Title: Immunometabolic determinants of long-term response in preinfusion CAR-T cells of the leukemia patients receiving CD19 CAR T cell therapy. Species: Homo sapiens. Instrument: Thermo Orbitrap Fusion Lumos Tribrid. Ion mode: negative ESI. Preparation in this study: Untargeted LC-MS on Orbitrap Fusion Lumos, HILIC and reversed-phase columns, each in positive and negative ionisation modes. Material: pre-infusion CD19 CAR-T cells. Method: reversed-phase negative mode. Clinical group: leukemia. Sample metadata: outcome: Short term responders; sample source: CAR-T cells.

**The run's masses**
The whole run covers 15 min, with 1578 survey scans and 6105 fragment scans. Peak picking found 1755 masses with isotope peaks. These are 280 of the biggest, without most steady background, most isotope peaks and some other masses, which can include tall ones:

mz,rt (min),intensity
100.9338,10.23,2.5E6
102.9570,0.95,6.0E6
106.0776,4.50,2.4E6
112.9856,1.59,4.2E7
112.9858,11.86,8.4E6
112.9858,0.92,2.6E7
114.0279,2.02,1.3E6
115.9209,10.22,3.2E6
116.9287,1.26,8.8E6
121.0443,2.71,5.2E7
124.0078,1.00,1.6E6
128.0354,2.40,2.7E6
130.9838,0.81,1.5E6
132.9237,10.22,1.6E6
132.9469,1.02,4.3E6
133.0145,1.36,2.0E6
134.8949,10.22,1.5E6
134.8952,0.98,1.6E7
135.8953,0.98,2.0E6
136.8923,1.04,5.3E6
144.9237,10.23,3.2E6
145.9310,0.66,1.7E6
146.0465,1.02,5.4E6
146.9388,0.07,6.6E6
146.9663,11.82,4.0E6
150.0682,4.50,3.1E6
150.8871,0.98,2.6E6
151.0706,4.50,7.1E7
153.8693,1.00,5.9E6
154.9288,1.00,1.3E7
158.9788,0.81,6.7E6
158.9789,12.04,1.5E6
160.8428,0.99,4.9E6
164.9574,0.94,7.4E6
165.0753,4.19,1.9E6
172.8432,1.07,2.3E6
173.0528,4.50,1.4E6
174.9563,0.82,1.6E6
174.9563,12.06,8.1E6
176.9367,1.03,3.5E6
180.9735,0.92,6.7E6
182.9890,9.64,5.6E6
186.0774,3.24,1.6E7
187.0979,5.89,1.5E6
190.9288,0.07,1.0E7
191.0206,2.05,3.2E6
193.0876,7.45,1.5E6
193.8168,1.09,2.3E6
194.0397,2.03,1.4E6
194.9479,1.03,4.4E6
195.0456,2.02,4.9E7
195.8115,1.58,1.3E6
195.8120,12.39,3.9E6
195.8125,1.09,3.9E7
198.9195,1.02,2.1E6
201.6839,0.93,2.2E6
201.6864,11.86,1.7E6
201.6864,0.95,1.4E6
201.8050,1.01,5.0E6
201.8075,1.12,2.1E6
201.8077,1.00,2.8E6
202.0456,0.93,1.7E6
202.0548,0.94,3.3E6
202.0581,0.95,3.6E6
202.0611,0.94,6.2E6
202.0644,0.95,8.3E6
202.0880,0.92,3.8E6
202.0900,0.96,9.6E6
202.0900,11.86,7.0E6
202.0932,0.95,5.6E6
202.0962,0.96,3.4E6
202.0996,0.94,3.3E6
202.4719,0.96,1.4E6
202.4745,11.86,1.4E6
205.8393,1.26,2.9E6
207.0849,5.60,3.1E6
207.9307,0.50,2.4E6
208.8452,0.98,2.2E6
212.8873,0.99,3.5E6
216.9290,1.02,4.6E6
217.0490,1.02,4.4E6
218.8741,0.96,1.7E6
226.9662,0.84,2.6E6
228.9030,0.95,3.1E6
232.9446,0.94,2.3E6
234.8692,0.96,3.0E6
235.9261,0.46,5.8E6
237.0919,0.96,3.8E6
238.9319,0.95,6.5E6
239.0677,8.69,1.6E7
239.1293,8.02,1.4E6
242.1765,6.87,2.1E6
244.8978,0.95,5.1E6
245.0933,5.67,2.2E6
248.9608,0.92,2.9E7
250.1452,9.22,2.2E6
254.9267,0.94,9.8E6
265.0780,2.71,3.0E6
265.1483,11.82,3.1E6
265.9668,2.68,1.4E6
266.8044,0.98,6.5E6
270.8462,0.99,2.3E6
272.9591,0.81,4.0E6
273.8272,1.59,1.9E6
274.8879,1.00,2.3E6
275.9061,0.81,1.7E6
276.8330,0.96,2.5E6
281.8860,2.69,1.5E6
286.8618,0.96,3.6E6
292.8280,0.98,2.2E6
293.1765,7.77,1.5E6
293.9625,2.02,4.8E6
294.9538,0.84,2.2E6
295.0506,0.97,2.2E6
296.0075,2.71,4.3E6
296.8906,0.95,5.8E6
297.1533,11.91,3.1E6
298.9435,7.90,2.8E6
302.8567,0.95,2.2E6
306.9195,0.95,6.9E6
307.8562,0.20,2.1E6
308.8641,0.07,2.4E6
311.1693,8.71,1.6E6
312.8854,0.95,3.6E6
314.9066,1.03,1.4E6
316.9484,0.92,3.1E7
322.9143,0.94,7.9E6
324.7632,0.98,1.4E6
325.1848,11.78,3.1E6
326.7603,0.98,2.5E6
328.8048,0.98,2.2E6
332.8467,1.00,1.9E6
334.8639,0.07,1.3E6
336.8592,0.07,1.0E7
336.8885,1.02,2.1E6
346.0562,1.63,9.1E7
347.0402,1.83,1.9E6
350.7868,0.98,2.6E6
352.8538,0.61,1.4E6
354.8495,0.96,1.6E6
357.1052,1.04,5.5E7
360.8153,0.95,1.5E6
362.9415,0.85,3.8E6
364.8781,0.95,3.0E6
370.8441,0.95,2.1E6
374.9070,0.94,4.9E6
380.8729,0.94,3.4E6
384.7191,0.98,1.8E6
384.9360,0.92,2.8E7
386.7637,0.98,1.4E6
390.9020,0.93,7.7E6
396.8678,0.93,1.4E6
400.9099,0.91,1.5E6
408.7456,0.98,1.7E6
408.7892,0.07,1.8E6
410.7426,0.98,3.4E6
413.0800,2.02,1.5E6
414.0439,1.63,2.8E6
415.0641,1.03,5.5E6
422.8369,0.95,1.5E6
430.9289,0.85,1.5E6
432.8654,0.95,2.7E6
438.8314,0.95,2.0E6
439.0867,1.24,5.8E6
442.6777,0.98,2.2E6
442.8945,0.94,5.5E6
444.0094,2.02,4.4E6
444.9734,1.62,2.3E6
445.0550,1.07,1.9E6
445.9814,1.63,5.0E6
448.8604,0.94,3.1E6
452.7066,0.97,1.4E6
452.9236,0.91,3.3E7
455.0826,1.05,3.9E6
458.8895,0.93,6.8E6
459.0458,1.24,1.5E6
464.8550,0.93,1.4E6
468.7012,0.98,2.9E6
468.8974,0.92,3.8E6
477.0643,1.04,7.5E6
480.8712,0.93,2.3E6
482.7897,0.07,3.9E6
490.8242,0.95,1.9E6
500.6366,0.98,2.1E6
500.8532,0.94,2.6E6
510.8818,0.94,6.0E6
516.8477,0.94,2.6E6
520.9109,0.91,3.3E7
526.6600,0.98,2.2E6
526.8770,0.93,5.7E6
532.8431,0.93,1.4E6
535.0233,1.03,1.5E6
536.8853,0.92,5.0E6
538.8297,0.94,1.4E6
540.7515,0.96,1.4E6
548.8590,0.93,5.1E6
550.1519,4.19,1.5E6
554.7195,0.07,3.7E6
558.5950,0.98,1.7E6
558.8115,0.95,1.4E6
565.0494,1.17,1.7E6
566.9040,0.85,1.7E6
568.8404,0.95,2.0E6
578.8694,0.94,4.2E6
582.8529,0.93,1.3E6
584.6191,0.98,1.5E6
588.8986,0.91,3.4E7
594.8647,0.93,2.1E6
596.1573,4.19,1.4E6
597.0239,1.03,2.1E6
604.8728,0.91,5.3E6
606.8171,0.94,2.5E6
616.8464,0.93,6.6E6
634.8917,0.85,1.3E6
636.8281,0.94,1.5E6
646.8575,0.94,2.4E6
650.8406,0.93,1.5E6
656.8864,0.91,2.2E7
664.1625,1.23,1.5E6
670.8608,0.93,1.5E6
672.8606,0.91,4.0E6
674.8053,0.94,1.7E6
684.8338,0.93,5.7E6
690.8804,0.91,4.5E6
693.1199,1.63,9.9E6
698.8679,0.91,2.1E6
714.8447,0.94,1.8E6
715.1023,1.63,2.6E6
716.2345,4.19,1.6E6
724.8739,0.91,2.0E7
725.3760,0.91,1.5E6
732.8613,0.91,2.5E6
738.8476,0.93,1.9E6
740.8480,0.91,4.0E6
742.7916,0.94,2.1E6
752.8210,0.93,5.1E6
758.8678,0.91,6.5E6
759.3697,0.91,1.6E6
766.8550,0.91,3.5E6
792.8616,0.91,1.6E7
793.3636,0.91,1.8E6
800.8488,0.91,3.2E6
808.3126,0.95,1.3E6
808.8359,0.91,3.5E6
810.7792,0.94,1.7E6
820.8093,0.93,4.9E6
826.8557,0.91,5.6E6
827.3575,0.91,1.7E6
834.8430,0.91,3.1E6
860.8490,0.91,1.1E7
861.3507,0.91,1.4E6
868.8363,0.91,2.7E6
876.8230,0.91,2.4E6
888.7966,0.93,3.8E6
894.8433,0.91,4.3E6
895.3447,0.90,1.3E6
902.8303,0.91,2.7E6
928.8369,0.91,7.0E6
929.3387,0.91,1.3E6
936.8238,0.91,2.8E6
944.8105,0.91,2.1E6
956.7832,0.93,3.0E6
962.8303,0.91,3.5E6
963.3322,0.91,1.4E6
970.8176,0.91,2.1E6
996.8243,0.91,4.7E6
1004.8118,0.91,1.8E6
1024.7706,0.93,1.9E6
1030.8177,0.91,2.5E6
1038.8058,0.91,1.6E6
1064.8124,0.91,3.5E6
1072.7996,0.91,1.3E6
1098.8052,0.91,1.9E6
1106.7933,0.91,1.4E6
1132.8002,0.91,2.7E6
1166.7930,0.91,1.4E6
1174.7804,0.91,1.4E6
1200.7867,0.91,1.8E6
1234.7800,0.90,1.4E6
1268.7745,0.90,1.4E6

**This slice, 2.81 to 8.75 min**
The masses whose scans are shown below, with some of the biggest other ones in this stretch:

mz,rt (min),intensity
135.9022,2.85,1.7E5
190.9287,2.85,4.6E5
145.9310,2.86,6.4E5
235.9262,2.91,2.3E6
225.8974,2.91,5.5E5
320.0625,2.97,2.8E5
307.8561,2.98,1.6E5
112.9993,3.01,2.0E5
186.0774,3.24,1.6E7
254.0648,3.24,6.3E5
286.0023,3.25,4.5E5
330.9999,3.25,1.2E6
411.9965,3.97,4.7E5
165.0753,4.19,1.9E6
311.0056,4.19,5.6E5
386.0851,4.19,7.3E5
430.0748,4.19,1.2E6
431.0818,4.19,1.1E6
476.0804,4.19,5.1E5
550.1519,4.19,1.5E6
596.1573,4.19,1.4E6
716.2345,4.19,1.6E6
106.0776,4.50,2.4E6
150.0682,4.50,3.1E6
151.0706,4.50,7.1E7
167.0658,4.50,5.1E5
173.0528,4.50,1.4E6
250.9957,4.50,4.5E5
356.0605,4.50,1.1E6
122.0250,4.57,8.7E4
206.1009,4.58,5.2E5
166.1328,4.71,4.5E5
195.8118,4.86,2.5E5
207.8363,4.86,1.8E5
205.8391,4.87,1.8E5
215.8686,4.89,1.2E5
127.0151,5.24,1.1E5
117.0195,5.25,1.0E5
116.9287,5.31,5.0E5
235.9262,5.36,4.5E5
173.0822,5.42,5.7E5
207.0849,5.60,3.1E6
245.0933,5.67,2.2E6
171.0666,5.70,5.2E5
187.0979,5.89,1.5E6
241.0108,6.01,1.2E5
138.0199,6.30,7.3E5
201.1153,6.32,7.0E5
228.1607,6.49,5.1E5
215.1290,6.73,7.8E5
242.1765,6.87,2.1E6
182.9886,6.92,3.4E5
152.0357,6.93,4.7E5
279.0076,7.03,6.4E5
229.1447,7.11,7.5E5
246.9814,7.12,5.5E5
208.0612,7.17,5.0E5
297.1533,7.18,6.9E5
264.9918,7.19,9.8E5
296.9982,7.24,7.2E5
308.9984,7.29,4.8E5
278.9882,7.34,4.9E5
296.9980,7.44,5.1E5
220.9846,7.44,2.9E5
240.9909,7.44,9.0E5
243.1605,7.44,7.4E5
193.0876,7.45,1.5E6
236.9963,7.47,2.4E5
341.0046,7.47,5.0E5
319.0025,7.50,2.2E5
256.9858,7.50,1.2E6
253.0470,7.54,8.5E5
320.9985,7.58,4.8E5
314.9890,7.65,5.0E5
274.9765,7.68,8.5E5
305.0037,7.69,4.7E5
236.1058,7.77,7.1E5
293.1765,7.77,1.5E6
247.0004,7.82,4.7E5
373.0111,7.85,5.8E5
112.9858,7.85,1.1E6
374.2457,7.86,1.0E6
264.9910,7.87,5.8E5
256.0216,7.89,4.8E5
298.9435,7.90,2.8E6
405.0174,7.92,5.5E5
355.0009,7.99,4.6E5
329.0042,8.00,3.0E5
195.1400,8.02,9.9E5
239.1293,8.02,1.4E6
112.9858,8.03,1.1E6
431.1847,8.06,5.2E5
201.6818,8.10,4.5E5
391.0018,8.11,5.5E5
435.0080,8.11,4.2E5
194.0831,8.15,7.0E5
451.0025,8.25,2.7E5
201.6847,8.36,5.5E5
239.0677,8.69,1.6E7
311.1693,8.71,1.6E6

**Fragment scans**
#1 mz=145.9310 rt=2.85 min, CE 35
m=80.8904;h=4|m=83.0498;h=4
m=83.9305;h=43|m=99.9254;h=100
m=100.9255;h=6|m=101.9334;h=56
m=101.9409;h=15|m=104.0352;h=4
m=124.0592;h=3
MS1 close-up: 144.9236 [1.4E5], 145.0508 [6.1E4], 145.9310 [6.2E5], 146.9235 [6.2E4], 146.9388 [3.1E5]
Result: Reads as inorganic or metal-containing ion. (p = 0.80)

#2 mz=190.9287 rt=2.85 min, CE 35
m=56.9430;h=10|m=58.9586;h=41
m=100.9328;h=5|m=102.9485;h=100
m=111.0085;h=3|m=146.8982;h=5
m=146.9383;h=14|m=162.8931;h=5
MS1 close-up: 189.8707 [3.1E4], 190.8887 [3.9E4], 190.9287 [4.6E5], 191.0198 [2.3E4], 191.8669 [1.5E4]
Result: Reads as inorganic or metal-containing ion. (p = 0.80)

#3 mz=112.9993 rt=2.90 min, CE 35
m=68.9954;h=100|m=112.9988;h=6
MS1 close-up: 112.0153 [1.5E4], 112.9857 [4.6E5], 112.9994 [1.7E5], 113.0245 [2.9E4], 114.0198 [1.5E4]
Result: Best ion formula, uncertain: C3HN2O3-. This scan alone may not settle the call. Much of the strong signal is not assigned to this ion. The spectrum may be mixed.

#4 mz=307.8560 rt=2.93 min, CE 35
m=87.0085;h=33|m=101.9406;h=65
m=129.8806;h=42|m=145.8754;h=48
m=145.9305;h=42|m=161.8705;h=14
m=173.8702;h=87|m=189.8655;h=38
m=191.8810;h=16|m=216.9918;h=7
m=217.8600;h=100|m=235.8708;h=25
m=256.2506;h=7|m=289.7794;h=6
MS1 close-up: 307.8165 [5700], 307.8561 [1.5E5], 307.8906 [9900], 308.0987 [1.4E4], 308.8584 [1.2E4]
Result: Reads as inorganic or metal-containing ion. (p = 0.80)

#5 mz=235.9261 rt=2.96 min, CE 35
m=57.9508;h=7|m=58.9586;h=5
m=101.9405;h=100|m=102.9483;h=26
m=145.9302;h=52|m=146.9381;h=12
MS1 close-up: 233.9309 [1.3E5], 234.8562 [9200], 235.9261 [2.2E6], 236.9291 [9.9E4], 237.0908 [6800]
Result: Reads as inorganic or metal-containing ion. (p = 0.80)

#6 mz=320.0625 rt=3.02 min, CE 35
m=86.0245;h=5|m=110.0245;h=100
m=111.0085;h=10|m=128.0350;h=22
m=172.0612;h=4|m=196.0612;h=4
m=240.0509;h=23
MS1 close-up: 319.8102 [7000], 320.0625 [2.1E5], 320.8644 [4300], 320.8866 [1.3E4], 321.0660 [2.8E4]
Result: Tentatively O=C(O)CCC(NC(=O)C(O)(CC(=O)O)CC(=O)O)C(=O)O or a related isomer (C11H15NO10, [M-H]-). (p = 0.51). Class: Carboxylic acids and derivatives.
Fragment ions: m/z 240.0509 C10H10NO6- (CH4O4 lost); m/z 128.0350 C5H6NO3-; m/z 111.0085 C5H3O3-; m/z 110.0245 C5H4NO2-; m/z 86.0245 C3H4NO2-

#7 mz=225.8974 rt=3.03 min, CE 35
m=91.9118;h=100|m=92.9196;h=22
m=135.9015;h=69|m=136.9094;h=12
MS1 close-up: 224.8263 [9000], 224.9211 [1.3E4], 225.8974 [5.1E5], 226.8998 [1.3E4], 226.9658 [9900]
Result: Reads as inorganic or metal-containing ion. (p = 0.80)

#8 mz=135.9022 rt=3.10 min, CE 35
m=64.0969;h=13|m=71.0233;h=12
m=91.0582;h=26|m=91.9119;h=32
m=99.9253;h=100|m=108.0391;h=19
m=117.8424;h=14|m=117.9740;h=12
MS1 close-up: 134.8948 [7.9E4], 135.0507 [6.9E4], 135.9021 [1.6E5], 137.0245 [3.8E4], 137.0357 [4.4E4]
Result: Losses from the precursor: HCl to 99.9253, CO2 to 91.9119. No confident formula. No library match.

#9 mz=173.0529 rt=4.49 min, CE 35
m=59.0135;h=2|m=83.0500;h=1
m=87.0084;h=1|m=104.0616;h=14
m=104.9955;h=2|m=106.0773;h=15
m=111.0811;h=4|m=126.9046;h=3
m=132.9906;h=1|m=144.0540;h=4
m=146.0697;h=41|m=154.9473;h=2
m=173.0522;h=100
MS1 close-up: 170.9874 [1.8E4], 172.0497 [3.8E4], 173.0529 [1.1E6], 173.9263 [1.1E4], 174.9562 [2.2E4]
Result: No confident formula. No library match.

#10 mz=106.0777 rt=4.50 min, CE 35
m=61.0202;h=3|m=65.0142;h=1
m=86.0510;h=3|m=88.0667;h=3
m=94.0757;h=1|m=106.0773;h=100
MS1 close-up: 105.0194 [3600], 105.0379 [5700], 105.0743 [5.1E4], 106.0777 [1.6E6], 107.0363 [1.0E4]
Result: Losses from the precursor: H2O to 88.0667, C2H7N to 61.0202. No confident formula. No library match.

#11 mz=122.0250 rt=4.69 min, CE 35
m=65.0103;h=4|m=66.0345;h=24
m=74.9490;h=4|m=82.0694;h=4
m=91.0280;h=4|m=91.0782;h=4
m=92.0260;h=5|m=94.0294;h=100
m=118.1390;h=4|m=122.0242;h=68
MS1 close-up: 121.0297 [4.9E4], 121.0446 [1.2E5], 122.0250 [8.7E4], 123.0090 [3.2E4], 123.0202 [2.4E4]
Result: Losses from the precursor: CO to 94.0294. Candidate ion formulas, none certain: C6H4NO2- 0.95. The first would be C6H5NO2 as [M-H]-. Under C6H4NO2-: assigned ions: 94.0294 C5H4NO-, 66.0345 C4H4N-. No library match.

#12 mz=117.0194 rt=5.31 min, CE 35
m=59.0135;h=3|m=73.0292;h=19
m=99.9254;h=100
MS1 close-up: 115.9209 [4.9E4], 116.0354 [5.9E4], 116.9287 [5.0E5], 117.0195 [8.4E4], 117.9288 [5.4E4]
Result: C4H5O4-; most likely C4H6O4 as [M-H]-. No structure assigned. The spectrum may be mixed.

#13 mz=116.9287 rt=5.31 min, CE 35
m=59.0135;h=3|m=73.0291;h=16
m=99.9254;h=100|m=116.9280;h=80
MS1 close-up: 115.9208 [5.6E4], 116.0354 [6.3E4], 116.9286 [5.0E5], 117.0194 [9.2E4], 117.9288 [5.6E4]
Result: Reads as inorganic or metal-containing ion. This scan alone may not settle the call. (p = 0.78)

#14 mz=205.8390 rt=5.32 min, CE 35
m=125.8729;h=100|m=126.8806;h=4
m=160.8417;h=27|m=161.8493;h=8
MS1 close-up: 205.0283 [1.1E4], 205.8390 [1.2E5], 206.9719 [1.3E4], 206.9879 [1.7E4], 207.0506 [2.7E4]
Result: Reads as inorganic or metal-containing ion. (p = 0.80)

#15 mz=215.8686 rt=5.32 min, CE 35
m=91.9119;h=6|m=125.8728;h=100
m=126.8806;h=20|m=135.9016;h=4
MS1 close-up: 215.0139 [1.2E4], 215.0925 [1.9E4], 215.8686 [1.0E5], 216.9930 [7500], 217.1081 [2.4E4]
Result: Reads as inorganic or metal-containing ion. (p = 0.80)

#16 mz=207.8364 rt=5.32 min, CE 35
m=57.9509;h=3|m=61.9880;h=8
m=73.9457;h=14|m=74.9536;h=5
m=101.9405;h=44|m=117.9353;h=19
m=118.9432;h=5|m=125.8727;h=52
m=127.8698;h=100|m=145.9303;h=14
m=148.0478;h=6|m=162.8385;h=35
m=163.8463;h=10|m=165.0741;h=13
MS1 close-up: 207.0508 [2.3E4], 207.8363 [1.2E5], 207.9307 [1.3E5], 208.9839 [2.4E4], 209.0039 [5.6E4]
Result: Reads as inorganic or metal-containing ion. (p = 0.80) The spectrum may be mixed.

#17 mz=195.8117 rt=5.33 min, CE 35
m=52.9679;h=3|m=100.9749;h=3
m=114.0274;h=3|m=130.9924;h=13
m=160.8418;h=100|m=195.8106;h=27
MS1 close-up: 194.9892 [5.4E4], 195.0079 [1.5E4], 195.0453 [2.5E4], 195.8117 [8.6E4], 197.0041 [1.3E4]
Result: Reads as inorganic or metal-containing ion. (p = 0.65)

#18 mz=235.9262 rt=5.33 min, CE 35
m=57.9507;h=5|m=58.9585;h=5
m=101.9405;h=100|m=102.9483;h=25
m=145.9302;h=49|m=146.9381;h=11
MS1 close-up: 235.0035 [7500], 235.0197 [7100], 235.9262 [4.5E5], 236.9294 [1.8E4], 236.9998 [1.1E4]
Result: Reads as inorganic or metal-containing ion. (p = 0.80)

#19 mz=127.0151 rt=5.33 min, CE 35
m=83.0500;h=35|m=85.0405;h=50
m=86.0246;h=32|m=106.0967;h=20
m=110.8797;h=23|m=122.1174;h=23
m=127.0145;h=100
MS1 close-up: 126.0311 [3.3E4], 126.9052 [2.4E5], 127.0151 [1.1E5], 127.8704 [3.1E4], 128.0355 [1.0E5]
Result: Best ion formula, uncertain: C4H3N2O3-. The spectrum may be mixed.

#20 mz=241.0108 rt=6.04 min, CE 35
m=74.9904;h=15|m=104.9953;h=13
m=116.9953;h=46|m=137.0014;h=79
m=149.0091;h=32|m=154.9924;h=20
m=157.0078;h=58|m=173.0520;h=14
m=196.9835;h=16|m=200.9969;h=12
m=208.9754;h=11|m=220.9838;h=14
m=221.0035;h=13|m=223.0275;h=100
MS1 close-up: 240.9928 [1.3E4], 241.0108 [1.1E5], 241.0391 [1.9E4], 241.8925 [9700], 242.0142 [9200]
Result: The ion is C6H4F7O2-. (p = 1.00).
Fragment ions: m/z 221.0035 C6H3F6O2- (HF lost); m/z 196.9835 C4F7O- (C2H4O lost); m/z 157.0078 C5H2F5- (CH2F2O2 lost); m/z 137.0014 C5HF4-; m/z 116.9953 C5F3-; m/z 104.9953 C4F3-

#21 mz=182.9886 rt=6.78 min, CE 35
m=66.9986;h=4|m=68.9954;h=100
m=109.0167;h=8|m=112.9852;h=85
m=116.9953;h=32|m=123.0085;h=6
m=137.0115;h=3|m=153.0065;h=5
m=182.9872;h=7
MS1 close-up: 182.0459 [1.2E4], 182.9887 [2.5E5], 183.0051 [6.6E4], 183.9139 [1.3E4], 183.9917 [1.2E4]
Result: Best ion formula, uncertain: C3HF6O2-. This spectrum alone may not be enough to confirm it. (p = 0.77).
Fragment ions: m/z 182.9872 C3HF6O2- precursor; m/z 112.9852 C2F3O2- (CHF3 lost); m/z 68.9954 CF3-

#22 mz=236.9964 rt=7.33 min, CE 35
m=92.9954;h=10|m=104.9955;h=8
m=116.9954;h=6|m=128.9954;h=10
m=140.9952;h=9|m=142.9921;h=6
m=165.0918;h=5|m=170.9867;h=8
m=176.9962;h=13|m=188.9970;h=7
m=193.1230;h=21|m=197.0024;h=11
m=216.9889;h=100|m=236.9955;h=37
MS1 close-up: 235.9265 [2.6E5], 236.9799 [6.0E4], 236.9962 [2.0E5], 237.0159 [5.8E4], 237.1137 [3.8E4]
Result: Losses from the precursor: HF to 216.9889. No confident formula. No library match.

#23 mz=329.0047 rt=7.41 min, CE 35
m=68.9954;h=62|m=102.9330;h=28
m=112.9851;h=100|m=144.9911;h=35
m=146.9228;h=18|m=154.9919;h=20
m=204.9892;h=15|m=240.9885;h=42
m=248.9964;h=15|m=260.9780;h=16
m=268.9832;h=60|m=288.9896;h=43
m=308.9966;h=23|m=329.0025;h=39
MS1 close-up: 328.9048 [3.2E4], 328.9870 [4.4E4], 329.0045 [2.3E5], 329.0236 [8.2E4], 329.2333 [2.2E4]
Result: Losses from the precursor: HF to 308.9966, C2H4O2 to 268.9832. No confident formula. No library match.

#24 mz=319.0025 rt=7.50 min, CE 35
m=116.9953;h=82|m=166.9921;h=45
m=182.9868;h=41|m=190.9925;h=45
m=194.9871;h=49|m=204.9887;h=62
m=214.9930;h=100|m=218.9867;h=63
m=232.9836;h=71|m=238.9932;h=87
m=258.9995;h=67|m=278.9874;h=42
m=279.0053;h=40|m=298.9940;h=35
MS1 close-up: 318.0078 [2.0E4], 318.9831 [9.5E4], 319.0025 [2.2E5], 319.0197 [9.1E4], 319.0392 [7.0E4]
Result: Losses from the precursor: HF to 298.9940. No confident formula. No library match. The spectrum may be mixed.

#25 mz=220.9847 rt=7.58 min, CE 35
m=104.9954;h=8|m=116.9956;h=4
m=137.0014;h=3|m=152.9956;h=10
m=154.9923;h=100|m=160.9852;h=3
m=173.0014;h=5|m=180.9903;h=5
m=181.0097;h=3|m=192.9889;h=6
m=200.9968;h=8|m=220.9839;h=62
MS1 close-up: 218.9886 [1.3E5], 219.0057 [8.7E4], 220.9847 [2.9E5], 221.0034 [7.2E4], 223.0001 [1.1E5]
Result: Best ion formula, uncertain: C6F7O-. (p = 0.80).
Fragment ions: m/z 220.9839 C6F7O- precursor; m/z 192.9889 C5F7- (CO lost); m/z 154.9923 C5F5- (CF2O lost); m/z 104.9954 C4F3-

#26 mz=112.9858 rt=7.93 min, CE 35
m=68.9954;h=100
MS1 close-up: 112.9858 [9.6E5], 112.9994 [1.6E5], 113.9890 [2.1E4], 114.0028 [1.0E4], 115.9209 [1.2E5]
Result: [M-H]- of C2HF3O2, probably Trifluoroacetic acid, O=C(O)C(F)(F)F. (p = 0.77). Class: Carboxylic acids and derivatives. This scan alone may not settle the call.
Fragment ions: m/z 68.9954 CF3- (CO2 lost)
Ranked candidates for C2HF3O2 [M-H]-: Trifluoroacetic acid, O=C(O)C(F)(F)F (77%); none of these (23%)

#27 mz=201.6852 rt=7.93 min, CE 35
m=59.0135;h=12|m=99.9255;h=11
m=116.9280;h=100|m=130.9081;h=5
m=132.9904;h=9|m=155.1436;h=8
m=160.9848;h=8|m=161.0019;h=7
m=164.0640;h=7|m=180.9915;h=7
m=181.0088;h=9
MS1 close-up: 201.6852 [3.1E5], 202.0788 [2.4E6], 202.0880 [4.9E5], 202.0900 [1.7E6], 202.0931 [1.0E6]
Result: Reads as inorganic or metal-containing ion. (p = 0.80) The spectrum may be mixed.

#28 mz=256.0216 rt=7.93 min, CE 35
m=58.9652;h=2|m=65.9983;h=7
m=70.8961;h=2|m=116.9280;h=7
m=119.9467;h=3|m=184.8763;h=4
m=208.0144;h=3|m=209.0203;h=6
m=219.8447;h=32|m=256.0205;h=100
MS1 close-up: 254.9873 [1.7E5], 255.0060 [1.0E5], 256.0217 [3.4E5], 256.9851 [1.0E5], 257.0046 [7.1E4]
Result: The ion is C8H6N3O7-. This scan alone may not settle the call.

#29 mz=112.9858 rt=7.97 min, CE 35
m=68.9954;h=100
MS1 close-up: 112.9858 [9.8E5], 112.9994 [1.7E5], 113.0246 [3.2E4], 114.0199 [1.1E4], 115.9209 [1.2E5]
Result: [M-H]- of C2HF3O2, probably Trifluoroacetic acid, O=C(O)C(F)(F)F. (p = 0.77). Class: Carboxylic acids and derivatives. This scan alone may not settle the call.
Fragment ions: m/z 68.9954 CF3- (CO2 lost)
Ranked candidates for C2HF3O2 [M-H]-: Trifluoroacetic acid, O=C(O)C(F)(F)F (77%); none of these (23%)

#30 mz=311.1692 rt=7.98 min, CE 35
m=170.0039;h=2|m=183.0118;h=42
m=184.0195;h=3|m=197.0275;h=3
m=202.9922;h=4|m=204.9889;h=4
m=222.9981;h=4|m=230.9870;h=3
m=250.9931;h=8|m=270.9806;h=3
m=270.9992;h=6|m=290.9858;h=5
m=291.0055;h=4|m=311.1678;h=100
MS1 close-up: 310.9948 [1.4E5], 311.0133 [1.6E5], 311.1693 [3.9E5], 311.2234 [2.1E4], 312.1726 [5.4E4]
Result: C17H27O3S-; most likely C17H28O3S as [M-H]-. No structure assigned. This spectrum alone may not be enough to confirm it. (p = 0.70).
Fragment ions: m/z 311.1678 C17H27O3S- precursor; m/z 197.0275 C9H9O3S-; m/z 183.0118 C8H7O3S-

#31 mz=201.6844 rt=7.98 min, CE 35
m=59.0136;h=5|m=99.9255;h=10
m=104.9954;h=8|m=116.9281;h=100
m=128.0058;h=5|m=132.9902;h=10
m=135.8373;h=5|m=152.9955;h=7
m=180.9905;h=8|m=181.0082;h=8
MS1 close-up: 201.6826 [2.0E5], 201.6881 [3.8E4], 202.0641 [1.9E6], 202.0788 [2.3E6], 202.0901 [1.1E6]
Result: Reads as inorganic or metal-containing ion. (p = 0.80) The spectrum may be mixed.

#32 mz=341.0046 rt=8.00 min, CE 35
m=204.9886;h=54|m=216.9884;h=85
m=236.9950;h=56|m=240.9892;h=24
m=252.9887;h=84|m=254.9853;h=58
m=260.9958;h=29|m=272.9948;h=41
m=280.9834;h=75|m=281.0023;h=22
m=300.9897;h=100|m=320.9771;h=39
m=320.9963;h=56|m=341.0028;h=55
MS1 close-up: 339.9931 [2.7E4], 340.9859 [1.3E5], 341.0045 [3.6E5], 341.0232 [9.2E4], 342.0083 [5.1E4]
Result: Losses from the precursor: HF to 320.9963. No confident formula. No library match.

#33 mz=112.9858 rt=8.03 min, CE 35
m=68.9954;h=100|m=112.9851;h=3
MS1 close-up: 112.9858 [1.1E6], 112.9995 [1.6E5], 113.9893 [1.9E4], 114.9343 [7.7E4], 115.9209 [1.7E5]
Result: [M-H]- of C2HF3O2, probably Trifluoroacetic acid, O=C(O)C(F)(F)F. (p = 0.77). Class: Carboxylic acids and derivatives. This scan alone may not settle the call.
Fragment ions: m/z 112.9851 C2F3O2- precursor; m/z 68.9954 CF3- (CO2 lost)
Ranked candidates for C2HF3O2 [M-H]-: Trifluoroacetic acid, O=C(O)C(F)(F)F (77%); none of these (23%)

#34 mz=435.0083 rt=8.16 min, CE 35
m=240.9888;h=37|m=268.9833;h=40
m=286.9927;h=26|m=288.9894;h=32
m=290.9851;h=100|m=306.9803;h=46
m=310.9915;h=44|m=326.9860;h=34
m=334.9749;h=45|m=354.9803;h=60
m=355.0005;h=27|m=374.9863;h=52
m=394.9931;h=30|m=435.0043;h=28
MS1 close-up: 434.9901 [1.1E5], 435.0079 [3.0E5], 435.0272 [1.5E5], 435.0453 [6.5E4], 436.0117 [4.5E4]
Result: Losses from the precursor: C2H4O2 to 374.9863. No confident formula. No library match. The spectrum may be mixed.

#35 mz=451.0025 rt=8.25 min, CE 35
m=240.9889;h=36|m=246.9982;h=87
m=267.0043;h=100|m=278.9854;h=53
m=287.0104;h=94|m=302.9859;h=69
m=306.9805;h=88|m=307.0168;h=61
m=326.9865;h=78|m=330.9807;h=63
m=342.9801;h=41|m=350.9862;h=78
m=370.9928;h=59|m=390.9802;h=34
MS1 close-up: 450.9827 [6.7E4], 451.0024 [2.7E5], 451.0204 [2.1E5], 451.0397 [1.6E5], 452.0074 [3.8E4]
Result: Losses from the precursor: C2H4O2 to 390.9802. No confident formula. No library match. The spectrum may be mixed.

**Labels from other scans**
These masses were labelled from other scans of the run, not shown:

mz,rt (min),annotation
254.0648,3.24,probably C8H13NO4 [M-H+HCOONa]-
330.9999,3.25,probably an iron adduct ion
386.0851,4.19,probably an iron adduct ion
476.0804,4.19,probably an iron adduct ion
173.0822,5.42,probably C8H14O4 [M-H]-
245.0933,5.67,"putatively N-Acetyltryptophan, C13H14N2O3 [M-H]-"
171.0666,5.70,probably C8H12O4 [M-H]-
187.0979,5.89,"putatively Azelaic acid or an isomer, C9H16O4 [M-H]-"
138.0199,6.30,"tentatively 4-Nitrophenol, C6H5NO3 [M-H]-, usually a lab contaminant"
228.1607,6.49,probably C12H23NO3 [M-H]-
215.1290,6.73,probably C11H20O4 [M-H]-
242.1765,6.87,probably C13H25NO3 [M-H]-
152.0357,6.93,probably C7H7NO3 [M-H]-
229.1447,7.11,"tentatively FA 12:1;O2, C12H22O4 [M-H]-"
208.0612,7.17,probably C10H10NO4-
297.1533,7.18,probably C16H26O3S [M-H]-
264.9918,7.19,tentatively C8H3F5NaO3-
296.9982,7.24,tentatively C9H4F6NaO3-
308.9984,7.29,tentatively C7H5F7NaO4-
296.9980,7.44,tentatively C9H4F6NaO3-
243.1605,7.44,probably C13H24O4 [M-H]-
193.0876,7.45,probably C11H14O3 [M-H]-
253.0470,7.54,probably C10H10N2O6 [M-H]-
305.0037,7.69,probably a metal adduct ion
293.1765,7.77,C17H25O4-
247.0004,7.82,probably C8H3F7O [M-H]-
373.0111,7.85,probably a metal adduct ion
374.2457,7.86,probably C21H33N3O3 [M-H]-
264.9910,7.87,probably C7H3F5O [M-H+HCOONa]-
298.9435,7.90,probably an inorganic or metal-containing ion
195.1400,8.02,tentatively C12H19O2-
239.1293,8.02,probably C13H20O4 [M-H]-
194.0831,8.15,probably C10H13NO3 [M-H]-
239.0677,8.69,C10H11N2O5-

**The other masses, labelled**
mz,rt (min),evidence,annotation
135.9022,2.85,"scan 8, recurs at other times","unlabelled (perhaps background, or a peak's tail)"
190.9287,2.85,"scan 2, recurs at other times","probably an inorganic or metal-containing ion (perhaps background, or a peak's tail)"
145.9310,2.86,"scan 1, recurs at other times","probably an inorganic or metal-containing ion (perhaps background, or a peak's tail)"
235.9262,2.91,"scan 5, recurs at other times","probably an inorganic or metal-containing ion (perhaps background, or a peak's tail)"
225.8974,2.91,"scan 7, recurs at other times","probably an inorganic or metal-containing ion (perhaps background, or a peak's tail)"
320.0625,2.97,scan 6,"tentatively O=C(O)CCC(NC(=O)C(O)(CC(=O)O)CC(=O)O)C(=O)O or an isomer, C11H15NO10 [M-H]-"
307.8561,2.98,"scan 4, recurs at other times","probably an inorganic or metal-containing ion (perhaps background, or a peak's tail)"
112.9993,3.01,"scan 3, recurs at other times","tentatively C3HN2O3- (the spectrum may be mixed) (perhaps background, or a peak's tail)"
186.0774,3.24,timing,probably [M-H]- of the molecule that gives 254.0648 (C8H13NO4)
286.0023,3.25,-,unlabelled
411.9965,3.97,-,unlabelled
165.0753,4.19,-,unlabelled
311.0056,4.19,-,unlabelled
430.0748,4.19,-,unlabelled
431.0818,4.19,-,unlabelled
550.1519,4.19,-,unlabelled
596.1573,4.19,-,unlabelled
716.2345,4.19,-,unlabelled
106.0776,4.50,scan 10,unlabelled
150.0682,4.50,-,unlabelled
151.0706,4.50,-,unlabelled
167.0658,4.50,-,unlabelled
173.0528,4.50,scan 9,unlabelled
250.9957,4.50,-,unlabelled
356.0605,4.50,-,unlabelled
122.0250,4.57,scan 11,unlabelled
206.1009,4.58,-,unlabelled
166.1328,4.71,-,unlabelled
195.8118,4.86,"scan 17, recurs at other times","probably an inorganic or metal-containing ion (perhaps background, or a peak's tail)"
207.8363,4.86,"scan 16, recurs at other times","probably an inorganic or metal-containing ion (perhaps background, or a peak's tail)"
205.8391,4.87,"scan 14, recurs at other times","probably an inorganic or metal-containing ion (perhaps background, or a peak's tail)"
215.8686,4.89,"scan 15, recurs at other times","probably an inorganic or metal-containing ion (perhaps background, or a peak's tail)"
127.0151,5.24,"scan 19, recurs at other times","tentatively C4H3N2O3- (the spectrum may be mixed) (perhaps background, or a peak's tail)"
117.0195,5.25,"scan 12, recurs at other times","probably C4H6O4 [M-H]- (the spectrum may be mixed) (perhaps background, or a peak's tail)"
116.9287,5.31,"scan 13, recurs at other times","probably an inorganic or metal-containing ion (perhaps background, or a peak's tail)"
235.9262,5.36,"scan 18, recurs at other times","probably an inorganic or metal-containing ion (perhaps background, or a peak's tail)"
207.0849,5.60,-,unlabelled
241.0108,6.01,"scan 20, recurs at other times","C6H4F7O2- (perhaps background, or a peak's tail)"
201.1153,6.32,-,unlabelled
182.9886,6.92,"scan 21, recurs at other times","tentatively C3HF6O2- (perhaps background, or a peak's tail)"
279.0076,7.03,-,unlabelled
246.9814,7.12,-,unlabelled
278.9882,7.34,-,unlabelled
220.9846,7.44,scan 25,tentatively C6F7O-
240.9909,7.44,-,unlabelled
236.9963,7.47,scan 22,unlabelled
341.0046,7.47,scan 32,unlabelled
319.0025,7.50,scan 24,unlabelled
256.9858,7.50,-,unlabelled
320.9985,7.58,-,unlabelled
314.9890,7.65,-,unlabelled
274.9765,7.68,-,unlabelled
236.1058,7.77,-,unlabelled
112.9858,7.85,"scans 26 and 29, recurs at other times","likely Trifluoroacetic acid, C2HF3O2 [M-H]-, usually a lab contaminant (perhaps background, or a peak's tail)"
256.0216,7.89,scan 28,probably C8H6N3O7-
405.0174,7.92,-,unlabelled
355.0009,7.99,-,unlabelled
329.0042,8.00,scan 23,unlabelled
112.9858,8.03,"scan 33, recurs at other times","likely Trifluoroacetic acid, C2HF3O2 [M-H]-, usually a lab contaminant (perhaps background, or a peak's tail)"
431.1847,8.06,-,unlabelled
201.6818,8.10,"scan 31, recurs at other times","probably an inorganic or metal-containing ion (perhaps background, or a peak's tail)"
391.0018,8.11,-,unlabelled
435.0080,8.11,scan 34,unlabelled
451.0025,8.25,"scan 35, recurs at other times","unlabelled (perhaps background, or a peak's tail)"
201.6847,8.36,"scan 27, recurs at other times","probably an inorganic or metal-containing ion (perhaps background, or a peak's tail)"
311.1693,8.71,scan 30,probably C17H28O3S [M-H]-

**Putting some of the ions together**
- At 3.24 min, 2 masses probably come from one molecule, C8H13NO4: 254.0648 [M-H+HCOONa]- and 186.0774 [M-H]-.